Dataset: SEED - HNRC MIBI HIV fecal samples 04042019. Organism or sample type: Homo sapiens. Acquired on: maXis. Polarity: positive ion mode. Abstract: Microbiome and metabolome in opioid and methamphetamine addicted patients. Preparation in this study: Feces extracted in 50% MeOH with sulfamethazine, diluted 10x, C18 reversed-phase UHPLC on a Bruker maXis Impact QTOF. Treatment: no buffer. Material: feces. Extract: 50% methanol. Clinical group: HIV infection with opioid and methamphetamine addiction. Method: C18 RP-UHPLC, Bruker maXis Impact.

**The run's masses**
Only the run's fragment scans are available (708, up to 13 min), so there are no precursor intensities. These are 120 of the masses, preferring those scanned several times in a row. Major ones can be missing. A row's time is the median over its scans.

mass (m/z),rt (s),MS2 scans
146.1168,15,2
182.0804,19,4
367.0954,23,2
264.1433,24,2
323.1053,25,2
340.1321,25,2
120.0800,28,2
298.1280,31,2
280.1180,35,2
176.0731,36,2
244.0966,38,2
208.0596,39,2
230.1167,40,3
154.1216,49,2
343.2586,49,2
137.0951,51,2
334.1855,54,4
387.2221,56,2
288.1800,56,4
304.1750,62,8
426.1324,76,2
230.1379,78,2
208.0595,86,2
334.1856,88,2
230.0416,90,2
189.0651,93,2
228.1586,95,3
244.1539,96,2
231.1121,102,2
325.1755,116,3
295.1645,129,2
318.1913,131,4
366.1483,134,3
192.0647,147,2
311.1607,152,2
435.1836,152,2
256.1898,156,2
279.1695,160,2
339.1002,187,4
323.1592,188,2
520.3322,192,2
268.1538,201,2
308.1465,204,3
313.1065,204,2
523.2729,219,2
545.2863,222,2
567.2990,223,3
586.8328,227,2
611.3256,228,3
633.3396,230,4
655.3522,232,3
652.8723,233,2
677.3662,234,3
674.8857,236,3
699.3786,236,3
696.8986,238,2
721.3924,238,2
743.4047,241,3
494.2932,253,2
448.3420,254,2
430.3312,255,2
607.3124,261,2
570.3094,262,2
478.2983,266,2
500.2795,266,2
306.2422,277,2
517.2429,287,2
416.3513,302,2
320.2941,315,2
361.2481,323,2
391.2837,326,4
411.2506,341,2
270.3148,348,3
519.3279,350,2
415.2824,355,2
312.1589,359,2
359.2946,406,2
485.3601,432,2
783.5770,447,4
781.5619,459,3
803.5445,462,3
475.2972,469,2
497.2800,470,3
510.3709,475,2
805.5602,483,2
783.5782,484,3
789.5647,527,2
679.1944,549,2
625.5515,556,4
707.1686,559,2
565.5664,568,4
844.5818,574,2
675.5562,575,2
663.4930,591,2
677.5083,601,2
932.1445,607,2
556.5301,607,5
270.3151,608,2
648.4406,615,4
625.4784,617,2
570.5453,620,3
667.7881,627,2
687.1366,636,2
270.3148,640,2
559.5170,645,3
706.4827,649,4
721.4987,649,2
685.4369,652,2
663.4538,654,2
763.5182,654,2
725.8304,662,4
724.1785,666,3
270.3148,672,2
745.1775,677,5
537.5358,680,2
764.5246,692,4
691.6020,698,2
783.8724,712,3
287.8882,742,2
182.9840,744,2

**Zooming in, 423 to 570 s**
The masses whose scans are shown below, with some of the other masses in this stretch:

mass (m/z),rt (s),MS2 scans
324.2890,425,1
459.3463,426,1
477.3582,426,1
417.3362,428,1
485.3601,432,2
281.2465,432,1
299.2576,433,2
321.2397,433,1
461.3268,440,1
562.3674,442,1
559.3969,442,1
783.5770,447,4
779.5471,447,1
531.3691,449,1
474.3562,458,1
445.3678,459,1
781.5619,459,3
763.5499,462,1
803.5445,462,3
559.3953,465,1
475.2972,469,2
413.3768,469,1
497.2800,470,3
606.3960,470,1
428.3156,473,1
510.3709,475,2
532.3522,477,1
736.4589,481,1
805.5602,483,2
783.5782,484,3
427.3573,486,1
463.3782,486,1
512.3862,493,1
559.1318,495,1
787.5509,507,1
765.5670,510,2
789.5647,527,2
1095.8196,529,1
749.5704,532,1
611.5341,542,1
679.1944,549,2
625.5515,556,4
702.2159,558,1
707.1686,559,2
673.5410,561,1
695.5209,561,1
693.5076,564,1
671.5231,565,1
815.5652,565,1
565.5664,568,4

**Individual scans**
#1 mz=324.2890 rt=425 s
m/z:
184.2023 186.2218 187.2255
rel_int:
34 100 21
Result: Ion formula C20H38NO2+; adduct and structure open. This scan alone may not settle the call.

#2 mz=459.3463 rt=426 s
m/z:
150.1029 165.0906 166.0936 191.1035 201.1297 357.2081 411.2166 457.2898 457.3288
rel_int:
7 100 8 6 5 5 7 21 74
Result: Best ion formula, uncertain: C29H47O4+. Confidence 0.74. Likely class: Prenol lipids.
Peak assignments:
  165.0906 = C10H13O2+

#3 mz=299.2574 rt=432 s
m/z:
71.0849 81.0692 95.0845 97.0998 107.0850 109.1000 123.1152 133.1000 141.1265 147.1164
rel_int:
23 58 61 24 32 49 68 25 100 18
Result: [M+H]+ of C18H34O3; best candidate, uncertain: 10-Oxooctadecanoic acid, CCCCCCCCC(=O)CCCCCCCCC(=O)O. Confidence 0.65. Likely class: Fatty Acyls.
Peak assignments:
  71.0849 = C5H11+
  81.0692 = C6H9+
  95.0845 = C7H11+
  97.0998 = C7H13+
  107.0850 = C8H11+
  109.1000 = C8H13+
  123.1152 = C9H15+
  133.1000 = C10H13+
  141.1265 = C9H17O+
  147.1164 = C11H15+
Ranked candidates for C18H34O3 [M+H]+:
  10-Oxooctadecanoic acid, CCCCCCCCC(=O)CCCCCCCCC(=O)O, p=0.65
  none of these, p=0.35

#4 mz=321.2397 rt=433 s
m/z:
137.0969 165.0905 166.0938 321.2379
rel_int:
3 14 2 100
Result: Elutes with scan 3, and the two masses fit one molecule, C18H34O3, as [M+H]+ there and [M+Na]+ here. So this ion is probably C18H34NaO3+.

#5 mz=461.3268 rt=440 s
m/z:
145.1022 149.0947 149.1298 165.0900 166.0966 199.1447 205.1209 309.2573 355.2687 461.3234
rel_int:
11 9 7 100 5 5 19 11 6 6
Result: Best ion formula, uncertain: C28H45O5+. Confidence 0.56.
Peak assignments:
  149.0947 = C10H13O+
  165.0900 = C10H13O2+
  205.1209 = C13H17O2+
  309.2573 = C23H33+
  461.3234 = C28H45O5+ precursor

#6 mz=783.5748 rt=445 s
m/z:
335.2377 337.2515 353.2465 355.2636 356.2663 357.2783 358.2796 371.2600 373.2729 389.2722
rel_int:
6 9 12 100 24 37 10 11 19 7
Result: Best ion formula, uncertain: C48H79O8+. This scan alone may not settle the call.

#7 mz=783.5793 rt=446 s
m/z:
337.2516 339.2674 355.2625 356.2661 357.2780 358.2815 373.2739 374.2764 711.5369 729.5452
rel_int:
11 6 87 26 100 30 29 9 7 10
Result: [M+H]+ of C48H78O8; a weak lead is CC(CCC(=O)O)C1CCC2C3C(O)CC4CC(OC(=O)CCC(C)C5CCC6C7C(O)CC8CC(O)CCC8(C)C7CC(O)C56C)CCC4(C)C3CCC12C or something close to it. Confidence 0.51.
Peak assignments:
  337.2516 = C24H33O+
  339.2674 = C24H35O+
  355.2625 = C24H35O2+
  357.2780 = C24H37O2+
  729.5452 = C48H73O5+ (3 H2O lost)
Ranked candidates for C48H78O8 [M+H]+:
  CC(CCC(=O)O)C1CCC2C3C(O)CC4CC(OC(=O)CCC(C)C5CCC6C7C(O)CC8CC(O)CCC8(C)C7CC(O)C56C)CCC4(C)C3CCC12C, p=0.21
  CC(CCC(=O)OC1CCC2(C)C(C1)CC(O)C1C2CC(O)C2(C)C(C(C)CCC(=O)O)CCC12)C1CCC2C3CCC4CC(O)CCC4(C)C3CC(O)C12C, p=0.10
  CC(CCC(=O)OC1CCC2(C)C(C1)CC(O)C1C2CC(O)C2(C)C(C(C)CCC(=O)O)CCC12)C1CCC2C3C(O)CC4CC(O)CCC4(C)C3CCC12C, p=0.07
  none of these, p=0.62

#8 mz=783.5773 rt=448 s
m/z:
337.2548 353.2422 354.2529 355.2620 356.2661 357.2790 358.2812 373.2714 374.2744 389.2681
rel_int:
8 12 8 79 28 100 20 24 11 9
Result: Best ion formula, uncertain: C48H79O8+.

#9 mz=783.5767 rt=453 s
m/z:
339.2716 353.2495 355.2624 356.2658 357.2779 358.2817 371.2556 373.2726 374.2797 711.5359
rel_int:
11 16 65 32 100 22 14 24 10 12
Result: [M+H]+ of C48H78O8; a weak lead is CC(CCC(=O)O)C1CCC2C3C(O)CC4CC(OC(=O)CCC(C)C5CCC6C7C(O)CC8CC(O)CCC8(C)C7CC(O)C56C)CCC4(C)C3CCC12C or something close to it. Confidence 0.51.
Peak assignments:
  353.2495 = C17H37O7+
  355.2624 = C24H35O2+
  357.2779 = C24H37O2+
  371.2556 = C24H35O3+
  373.2726 = C24H37O3+
  374.2797 = C24H38O3+•
Ranked candidates for C48H78O8 [M+H]+:
  CC(CCC(=O)O)C1CCC2C3C(O)CC4CC(OC(=O)CCC(C)C5CCC6C7C(O)CC8CC(O)CCC8(C)C7CC(O)C56C)CCC4(C)C3CCC12C, p=0.24
  CC(CCC(=O)OC1CCC2(C)C(C1)CC(O)C1C2CC(O)C2(C)C(C(C)CCC(=O)O)CCC12)C1CCC2C3CCC4CC(O)CCC4(C)C3CC(O)C12C, p=0.12
  CC(CCC(=O)OC1CCC2(C)C(C1)CC(O)C1C2CC(O)C2(C)C(C(C)CCC(=O)O)CCC12)C1CCC2C3C(O)CC4CC(O)CCC4(C)C3CCC12C, p=0.07
  none of these, p=0.57

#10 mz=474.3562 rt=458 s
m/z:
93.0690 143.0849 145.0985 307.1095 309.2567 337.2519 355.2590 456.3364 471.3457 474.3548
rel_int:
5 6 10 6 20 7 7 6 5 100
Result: Best ion formula, uncertain: C29H48NO4+. Confidence 0.77.
Peak assignments:
  93.0690 = C7H9+
  143.0849 = C11H11+
  309.2567 = C23H33+
  355.2590 = C24H35O2+
  474.3548 = C29H48NO4+ precursor

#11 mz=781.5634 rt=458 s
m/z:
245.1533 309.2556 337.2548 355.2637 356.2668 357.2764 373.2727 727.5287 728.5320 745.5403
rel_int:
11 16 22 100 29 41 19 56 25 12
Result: Ion formula C48H77O8+; adduct and structure open. Confidence 0.99. Likely class: Steroids and steroid derivatives.
Peak assignments:
  245.1533 = C16H21O2+
  309.2556 = C23H33+
  337.2548 = C17H37O6+
  357.2764 = C24H37O2+
  373.2727 = C24H37O3+
  727.5287 = C48H71O5+ (3 H2O lost)
  745.5403 = C48H73O6+ (2 H2O lost)

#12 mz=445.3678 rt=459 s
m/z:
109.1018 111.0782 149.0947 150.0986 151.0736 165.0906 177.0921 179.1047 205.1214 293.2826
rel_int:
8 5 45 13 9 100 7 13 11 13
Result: Ion C29H49O3+, likely [M+H]+ of C29H48O3; structure open. Confidence 0.76. Likely class: Prenol lipids.
Peak assignments:
  149.0947 = C10H13O+
  151.0736 = C9H11O2+
  165.0906 = C10H13O2+
  179.1047 = C11H15O2+
  205.1214 = C13H17O2+
  293.2826 = C20H37O+
Ranked candidates for C29H48O3 [M+H]+:
  Cc1c(C)c2c(c(C)c1O)CC(=O)C(C)(CCCC(C)CCCC(C)CCCC(C)C)O2, p=0.06
  Cc1c(C)c2c(c(C)c1O)CCC(C)(CCCC(C)CCCC(C)CCCC(C)C=O)O2 (in silico), p=0.03
  Cc1c(C)c2c(c(C)c1O)CCC(C)(C(=O)CCC(C)CCCC(C)CCCC(C)C)O2 (in silico), p=0.03
  none of these, p=0.88

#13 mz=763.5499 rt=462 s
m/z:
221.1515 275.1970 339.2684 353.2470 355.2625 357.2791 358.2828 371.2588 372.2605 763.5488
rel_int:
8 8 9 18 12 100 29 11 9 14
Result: Best ion formula, uncertain: C48H75O7+. Another ion of the same compound would help confirm this.

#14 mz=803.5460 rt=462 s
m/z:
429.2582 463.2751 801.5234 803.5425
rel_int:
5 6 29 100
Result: Best ion formula, uncertain: C48H76NaO8+. Another ion of the same compound would help confirm this.

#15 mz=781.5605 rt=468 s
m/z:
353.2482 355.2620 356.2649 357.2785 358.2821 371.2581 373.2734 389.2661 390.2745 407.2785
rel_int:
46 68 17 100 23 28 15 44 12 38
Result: Best ion formula, uncertain: C48H77O8+. This scan alone may not settle the call. Confidence 0.82.
Peak assignments:
  355.2620 = C24H35O2+
  357.2785 = C24H37O2+
  371.2581 = C24H35O3+
  373.2734 = C24H37O3+
  389.2661 = C24H37O4+
  390.2745 = C24H38O4+•
  407.2785 = C24H39O5+

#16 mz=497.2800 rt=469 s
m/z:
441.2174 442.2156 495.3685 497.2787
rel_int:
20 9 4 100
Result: Ion formula C28H43NaO4P+; adduct and structure open. Another ion of the same compound would help confirm this.

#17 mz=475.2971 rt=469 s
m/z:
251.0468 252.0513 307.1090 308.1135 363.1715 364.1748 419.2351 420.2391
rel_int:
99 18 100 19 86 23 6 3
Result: Ion C28H44O4P+, likely [M+H]+ of C28H43O4P; structure open. Confidence 0.90. Likely class: Organic phosphoric acids and derivatives.
Peak assignments:
  307.1090 = C16H20O4P+
  363.1715 = C20H28O4P+

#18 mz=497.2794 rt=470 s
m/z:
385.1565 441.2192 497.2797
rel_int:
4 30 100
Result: Comes out with scan 17, and the two masses fit one molecule, C28H43O4P, as [M+H]+ there and [M+Na]+ here. The ion is then C28H43NaO4P+.

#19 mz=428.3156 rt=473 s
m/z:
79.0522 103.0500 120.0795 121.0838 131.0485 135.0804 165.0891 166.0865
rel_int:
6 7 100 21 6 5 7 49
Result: A weak lead: FA 18:2 amide of phenylalanine, C27H41NO3, [M+H]+. Confidence 0.66.
Peak assignments:
  120.0795 = C8H10N+
  131.0485 = C9H7O+
  135.0804 = C9H11O+
  165.0891 = C10H13O2+

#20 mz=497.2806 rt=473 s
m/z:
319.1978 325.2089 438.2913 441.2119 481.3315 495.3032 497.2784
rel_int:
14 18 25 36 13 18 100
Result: Appears at about the same time as scan 17, and the two masses fit one molecule, C28H43O4P, as [M+H]+ there and [M+Na]+ here. Going by this scan only: Best ion formula, uncertain: C32H37N2O3+. This scan alone may not settle the call. Much of the strong signal is not assigned to this ion.

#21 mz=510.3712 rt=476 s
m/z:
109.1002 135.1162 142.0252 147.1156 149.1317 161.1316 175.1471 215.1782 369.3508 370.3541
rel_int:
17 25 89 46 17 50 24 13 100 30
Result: Ion C29H53NO4P+, likely [M+H]+ of C29H52NO4P; structure open. Confidence 0.74. Likely class: Steroids and steroid derivatives.
Peak assignments:
  109.1002 = C8H13+
  135.1162 = C10H15+
  142.0252 = C2H9NO4P+
  147.1156 = C11H15+
  149.1317 = C11H17+
  161.1316 = C12H17+
  175.1471 = C13H19+
  215.1782 = C16H23+
  369.3508 = C27H45+
Ranked candidates for C29H52NO4P [M+H]+:
  CC(C)CCCC(C)C1CCC2C3CC=C4CC(OP(=O)(O)OCCN)CCC4(C)C3CCC12C, p=0.22
  CC(C)CCCC(C)C1CCC2C3CC=C4CC(NCCOP(=O)(O)O)CCC4(C)C3CCC12C (in silico), p=0.04
  none of these, p=0.74

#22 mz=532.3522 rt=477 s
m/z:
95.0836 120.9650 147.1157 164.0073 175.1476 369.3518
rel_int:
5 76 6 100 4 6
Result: Comes out with scan 21, and together they fit one molecule, C29H52NO4P, as [M+H]+ there and [M+Na]+ here. [M+Na]+ of C29H52NO4P; a weak lead is CC(C)CCCC(C)C1CCC2C3CC=C4CC(OP(=O)(O)OCCN)CCC4(C)C3CCC12C or something close to it. Confidence 0.60. Likely class: Steroids and steroid derivatives. This scan alone may not settle the call.
Peak assignments:
  147.1157 = C11H15+
  164.0073 = C2H8NNaO4P+
Ranked candidates for C29H52NO4P [M+Na]+:
  CC(C)CCCC(C)C1CCC2C3CC=C4CC(OP(=O)(O)OCCN)CCC4(C)C3CCC12C, p=0.18
  none of these, p=0.82

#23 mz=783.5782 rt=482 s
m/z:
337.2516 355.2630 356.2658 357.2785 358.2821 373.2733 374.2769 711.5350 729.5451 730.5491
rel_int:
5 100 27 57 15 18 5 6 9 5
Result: [M+H]+ of C48H78O8; a weak lead is CC(CCC(=O)O)C1CCC2C3C(O)CC4CC(OC(=O)CCC(C)C5CCC6C7C(O)CC8CC(O)CCC8(C)C7CC(O)C56C)CCC4(C)C3CCC12C or something close to it. Confidence 0.51.
Peak assignments:
  337.2516 = C24H33O+
  355.2630 = C24H35O2+
  357.2785 = C24H37O2+
  373.2733 = C24H37O3+
  729.5451 = C48H73O5+ (3 H2O lost)
Ranked candidates for C48H78O8 [M+H]+:
  CC(CCC(=O)O)C1CCC2C3C(O)CC4CC(OC(=O)CCC(C)C5CCC6C7C(O)CC8CC(O)CCC8(C)C7CC(O)C56C)CCC4(C)C3CCC12C, p=0.41
  CC(CCC(=O)OC1CCC2(C)C(C1)CC(O)C1C2CC(O)C2(C)C(C(C)CCC(=O)O)CCC12)C1CCC2C3CCC4CC(O)CCC4(C)C3CC(O)C12C, p=0.12
  CC(CCC(=O)OC1CCC2(C)C(C1)CC(O)C1C2CC(O)C2(C)C(C(C)CCC(=O)O)CCC12)C1CCC2C3C(O)CC4CC(O)CCC4(C)C3CCC12C, p=0.07
  none of these, p=0.40

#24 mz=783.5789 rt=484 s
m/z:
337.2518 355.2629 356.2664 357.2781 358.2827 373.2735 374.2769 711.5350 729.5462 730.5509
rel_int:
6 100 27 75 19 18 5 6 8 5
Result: [M+H]+ of C48H78O8; a weak lead is CC(CCC(=O)O)C1CCC2C3C(O)CC4CC(OC(=O)CCC(C)C5CCC6C7C(O)CC8CC(O)CCC8(C)C7CC(O)C56C)CCC4(C)C3CCC12C or something close to it. Confidence 0.51.
Peak assignments:
  337.2518 = C24H33O+
  355.2629 = C24H35O2+
  357.2781 = C24H37O2+
  373.2735 = C24H37O3+
Ranked candidates for C48H78O8 [M+H]+:
  CC(CCC(=O)O)C1CCC2C3C(O)CC4CC(OC(=O)CCC(C)C5CCC6C7C(O)CC8CC(O)CCC8(C)C7CC(O)C56C)CCC4(C)C3CCC12C, p=0.40
  CC(CCC(=O)OC1CCC2(C)C(C1)CC(O)C1C2CC(O)C2(C)C(C(C)CCC(=O)O)CCC12)C1CCC2C3CCC4CC(O)CCC4(C)C3CC(O)C12C, p=0.12
  CC(CCC(=O)OC1CCC2(C)C(C1)CC(O)C1C2CC(O)C2(C)C(C(C)CCC(=O)O)CCC12)C1CCC2C3C(O)CC4CC(O)CCC4(C)C3CCC12C, p=0.07
  none of these, p=0.41

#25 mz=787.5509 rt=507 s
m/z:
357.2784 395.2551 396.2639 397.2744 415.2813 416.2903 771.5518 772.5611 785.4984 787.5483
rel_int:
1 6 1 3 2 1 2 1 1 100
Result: Best ion formula, uncertain: C48H76NaO7+. Another ion of the same compound would help confirm this. Confidence 0.52.
Peak assignments:
  357.2784 = C24H37O2+
  396.2639 = C26H36O3+•
  416.2903 = C26H40O4+•
  787.5483 = C48H76NaO7+ precursor

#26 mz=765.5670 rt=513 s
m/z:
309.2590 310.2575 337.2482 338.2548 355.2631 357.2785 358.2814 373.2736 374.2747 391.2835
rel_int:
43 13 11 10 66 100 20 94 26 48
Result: Best ion formula, uncertain: C48H77O7+. Confidence 0.76.
Peak assignments:
  355.2631 = C24H35O2+
  357.2785 = C24H37O2+
  373.2736 = C24H37O3+
  391.2835 = C24H39O4+

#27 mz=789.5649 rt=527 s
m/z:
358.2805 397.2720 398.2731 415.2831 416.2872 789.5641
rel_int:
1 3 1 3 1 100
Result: [M+Na]+ of C48H78O7; probably CC(CCC(=O)O)C1CCC2C3C(O)CC4CC(OC(=O)CCC(C)C5CCC6C7CCC8CC(O)CCC8(C)C7CC(O)C56C)CCC4(C)C3CCC12C or a near isomer. Confidence 0.83. Likely class: Steroids and steroid derivatives.
Peak assignments:
  397.2720 = C26H37O3+
  415.2831 = C26H39O4+
  789.5641 = C48H78NaO7+ precursor
Ranked candidates for C48H78O7 [M+Na]+:
  CC(CCC(=O)O)C1CCC2C3C(O)CC4CC(OC(=O)CCC(C)C5CCC6C7CCC8CC(O)CCC8(C)C7CC(O)C56C)CCC4(C)C3CCC12C, p=0.18
  CC(CCC(=O)OC1CCC2(C)C(CCC3C2CC(O)C2(C)C(C(C)CCC(=O)O)CCC32)C1)C1CCC2C3CCC4CC(O)CCC4(C)C3CC(O)C12C, p=0.10
  CC(CCC(=O)OC1CCC2(C)C(C1)CC(O)C1C2CCC2(C)C(C(C)CCC(=O)O)CCC12)C1CCC2C3C(O)CC4CC(O)CCC4(C)C3CCC12C, p=0.07
  CC(CCC(=O)OC1CC2CC(O)CCC2(C)C2CCC3(C)C(C(C)CCC(=O)O)CCC3C12)C1CCC2C3C(O)CC4CC(O)CCC4(C)C3CCC12C, p=0.04
  CC(CCC(=O)OC1CCC2(C)C(CCC3C2CC(O)C2(C)C(C(C)CCC(=O)O)CCC32)C1)C1CCC2C3C(O)CC4CC(O)CCC4(C)C3CCC12C, p=0.03
  none of these, p=0.58

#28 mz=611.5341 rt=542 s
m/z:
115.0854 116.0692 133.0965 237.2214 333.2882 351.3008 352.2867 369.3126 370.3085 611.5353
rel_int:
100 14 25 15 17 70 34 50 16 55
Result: Ion C36H71N2O5+, likely [M+H]+ of C36H70N2O5; structure open.

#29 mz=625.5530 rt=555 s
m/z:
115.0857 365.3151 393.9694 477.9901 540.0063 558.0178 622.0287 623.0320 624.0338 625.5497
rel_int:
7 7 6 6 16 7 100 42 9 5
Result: Ion formula C37H73N2O5+; adduct and structure open. Much of the strong signal is not assigned to this ion.

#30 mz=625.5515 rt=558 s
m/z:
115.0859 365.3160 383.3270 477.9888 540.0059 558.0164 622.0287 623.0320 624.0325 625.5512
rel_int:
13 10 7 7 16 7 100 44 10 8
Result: Ion formula C37H73N2O5+; adduct and structure open. Much of the strong signal is not assigned to this ion.

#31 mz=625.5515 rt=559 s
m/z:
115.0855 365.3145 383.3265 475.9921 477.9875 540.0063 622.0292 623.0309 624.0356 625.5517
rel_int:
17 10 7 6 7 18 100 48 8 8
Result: Ion formula C37H73N2O5+; adduct and structure open. Much of the strong signal is not assigned to this ion.

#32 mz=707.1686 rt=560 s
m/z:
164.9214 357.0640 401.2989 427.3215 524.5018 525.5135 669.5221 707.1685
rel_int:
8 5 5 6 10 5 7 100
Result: Reads as siloxane background ion. This scan alone may not settle the call. Confidence 0.93.

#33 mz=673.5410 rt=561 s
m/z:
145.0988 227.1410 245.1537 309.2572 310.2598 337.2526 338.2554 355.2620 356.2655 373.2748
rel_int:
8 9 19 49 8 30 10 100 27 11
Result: Ion C42H73O6+, likely [M+H]+ of C42H72O6; structure open. Confidence 0.96. Likely class: Steroids and steroid derivatives.
Peak assignments:
  227.1410 = C16H19O+
  309.2572 = C23H33+
  337.2526 = C24H33O+
  355.2620 = C24H35O2+
Ranked candidates for C42H72O6 [M+H]+:
  CCCCCCC(O)CCCCCCCCCCC(=O)OC1CCC2(C)C(CCC3C2CC(=O)C2(C)C(C(C)CCC(=O)O)CCC32)C1 (in silico), p=0.09
  CCCCCCCCC=CCCCCCCCC(=O)OC1CCC2(C)C(C1)CC(O)C1C2CC(O)C2(C)C(C(C)CCC(=O)O)CCC12, p=0.07
  none of these, p=0.84

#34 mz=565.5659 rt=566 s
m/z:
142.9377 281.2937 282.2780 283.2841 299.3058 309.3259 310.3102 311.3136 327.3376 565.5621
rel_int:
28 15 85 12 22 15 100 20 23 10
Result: [M+H]+ of C36H72N2O2; probably N-[2-(hexadecanoylamino)ethyl]octadecanamide, CCCCCCCCCCCCCCCCCC(=O)NCCNC(=O)CCCCCCCCCCCCCCC or a near isomer. Confidence 0.72.
Peak assignments:
  281.2937 = C18H37N2+
  282.2780 = C18H36NO+
  299.3058 = C18H39N2O+
  309.3259 = C20H41N2+
  310.3102 = C20H40NO+
  565.5621 = C36H73N2O2+ precursor

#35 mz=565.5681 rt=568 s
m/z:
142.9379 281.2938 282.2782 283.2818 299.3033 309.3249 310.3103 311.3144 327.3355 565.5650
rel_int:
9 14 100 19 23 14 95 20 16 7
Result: [M+H]+ of C36H72N2O2; probably N-[2-(hexadecanoylamino)ethyl]octadecanamide, CCCCCCCCCCCCCCCCCC(=O)NCCNC(=O)CCCCCCCCCCCCCCC or a near isomer. Confidence 0.73. Likely class: Fatty Acyls.
Peak assignments:
  281.2938 = C18H37N2+
  282.2782 = C18H36NO+
  299.3033 = C18H39N2O+
  309.3249 = C20H41N2+
  310.3103 = C20H40NO+
  327.3355 = C20H43N2O+
  565.5650 = C36H73N2O2+ precursor

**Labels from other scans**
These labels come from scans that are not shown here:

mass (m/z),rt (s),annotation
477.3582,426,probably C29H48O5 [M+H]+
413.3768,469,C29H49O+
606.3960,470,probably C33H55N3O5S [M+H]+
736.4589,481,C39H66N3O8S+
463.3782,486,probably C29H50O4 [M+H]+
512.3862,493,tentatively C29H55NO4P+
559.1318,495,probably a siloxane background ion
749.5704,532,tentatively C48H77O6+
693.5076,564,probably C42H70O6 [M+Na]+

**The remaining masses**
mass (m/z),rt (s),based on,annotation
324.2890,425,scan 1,probably C20H38NO2+
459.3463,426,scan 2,tentatively C29H47O4+
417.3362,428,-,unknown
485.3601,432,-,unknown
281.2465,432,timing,probably [M+H-H2O]+ of the molecule that gives 299.2576 (tentatively 10-Oxooctadecanoic acid)
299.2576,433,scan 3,"tentatively 10-Oxooctadecanoic acid, C18H34O3 [M+H]+"
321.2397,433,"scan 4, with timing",probably [M+Na]+ of the molecule that gives 299.2576 (tentatively 10-Oxooctadecanoic acid)
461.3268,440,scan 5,tentatively C28H45O5+
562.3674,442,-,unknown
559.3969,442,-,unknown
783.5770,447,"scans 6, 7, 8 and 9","tentatively CC(CCC(=O)O)C1CCC2C3C(O)CC4CC(OC(=O)CCC(C)C5CCC6C7C(O)CC8CC(O)CCC8(C)C7CC(O)C56C)CCC4(C)C3CCC12C or an isomer, C48H78O8 [M+H]+"
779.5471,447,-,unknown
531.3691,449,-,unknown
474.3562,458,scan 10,tentatively C29H48NO4+
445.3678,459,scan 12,probably C29H48O3 [M+H]+
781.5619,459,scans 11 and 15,C48H77O8+
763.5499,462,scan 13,tentatively C48H75O7+
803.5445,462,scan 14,tentatively C48H76NaO8+
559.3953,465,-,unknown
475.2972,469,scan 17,probably C28H43O4P [M+H]+
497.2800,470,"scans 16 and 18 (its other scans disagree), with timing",probably [M+Na]+ of the molecule that gives 475.2972 (C28H43O4P)
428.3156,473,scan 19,"tentatively FA 18:2 amide of phenylalanine, C27H41NO3 [M+H]+"
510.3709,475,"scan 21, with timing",probably [M+H]+ of the molecule that gives 532.3522 (C29H52NO4P)
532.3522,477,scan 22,"tentatively CC(C)CCCC(C)C1CCC2C3CC=C4CC(OP(=O)(O)OCCN)CCC4(C)C3CCC12C or an isomer, C29H52NO4P [M+Na]+"
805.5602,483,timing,probably [M+Na]+ of the molecule that gives 783.5782 (C48H78O8)
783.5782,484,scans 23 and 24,"tentatively CC(CCC(=O)O)C1CCC2C3C(O)CC4CC(OC(=O)CCC(C)C5CCC6C7C(O)CC8CC(O)CCC8(C)C7CC(O)C56C)CCC4(C)C3CCC12C or an isomer, C48H78O8 [M+H]+"
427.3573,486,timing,probably [M+H-2H2O]+ of the molecule that gives 463.3782 (C29H50O4)
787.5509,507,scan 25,tentatively C48H76NaO7+
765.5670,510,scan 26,tentatively C48H77O7+
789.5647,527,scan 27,"likely CC(CCC(=O)O)C1CCC2C3C(O)CC4CC(OC(=O)CCC(C)C5CCC6C7CCC8CC(O)CCC8(C)C7CC(O)C56C)CCC4(C)C3CCC12C or an isomer, C48H78O7 [M+Na]+"
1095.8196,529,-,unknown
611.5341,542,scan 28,probably C36H70N2O5 [M+H]+
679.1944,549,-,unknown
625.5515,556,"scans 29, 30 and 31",probably C37H73N2O5+ (the spectrum may be mixed)
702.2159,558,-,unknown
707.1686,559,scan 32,probably a siloxane background ion
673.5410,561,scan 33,probably C42H72O6 [M+H]+
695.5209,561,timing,probably [M+Na]+ of the molecule that gives 673.5410 (C42H72O6)
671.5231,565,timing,probably [M+H]+ of the molecule that gives 693.5076 (C42H70O6)
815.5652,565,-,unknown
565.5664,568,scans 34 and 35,"likely N-[2-(hexadecanoylamino)ethyl]octadecanamide or an isomer, C36H72N2O2 [M+H]+, usually a lab contaminant"

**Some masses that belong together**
- At 433 s, 3 masses probably come from one molecule, tentatively 10-Oxooctadecanoic acid (C18H34O3): 299.2576 [M+H]+, 321.2397 [M+Na]+ and 281.2465 [M+H-H2O]+.
- At 469 s, 2 masses probably come from one molecule, C28H43O4P: 475.2972 [M+H]+ and 497.2800 [M+Na]+.
- At 477 s, 2 masses probably come from one molecule, tentatively CC(C)CCCC(C)C1CCC2C3CC=C4CC(OP(=O)(O)OCCN)CCC4(C)C3CCC12C or an isomer (C29H52NO4P): 532.3522 [M+Na]+ and 510.3709 [M+H]+.
- At 484 s, 2 masses probably come from one molecule, tentatively CC(CCC(=O)O)C1CCC2C3C(O)CC4CC(OC(=O)CCC(C)C5CCC6C7C(O)CC8CC(O)CCC8(C)C7CC(O)C56C)CCC4(C)C3CCC12C or an isomer (C48H78O8): 783.5782 [M+H]+ and 805.5602 [M+Na]+.
- At 486 s, 2 masses probably come from one molecule, C29H50O4: 463.3782 [M+H]+ and 427.3573 [M+H-2H2O]+.
- At 561 s, 2 masses probably come from one molecule, C42H72O6: 673.5410 [M+H]+ and 695.5209 [M+Na]+.
- At 564 s, 2 masses probably come from one molecule, C42H70O6: 693.5076 [M+Na]+ and 671.5231 [M+H]+.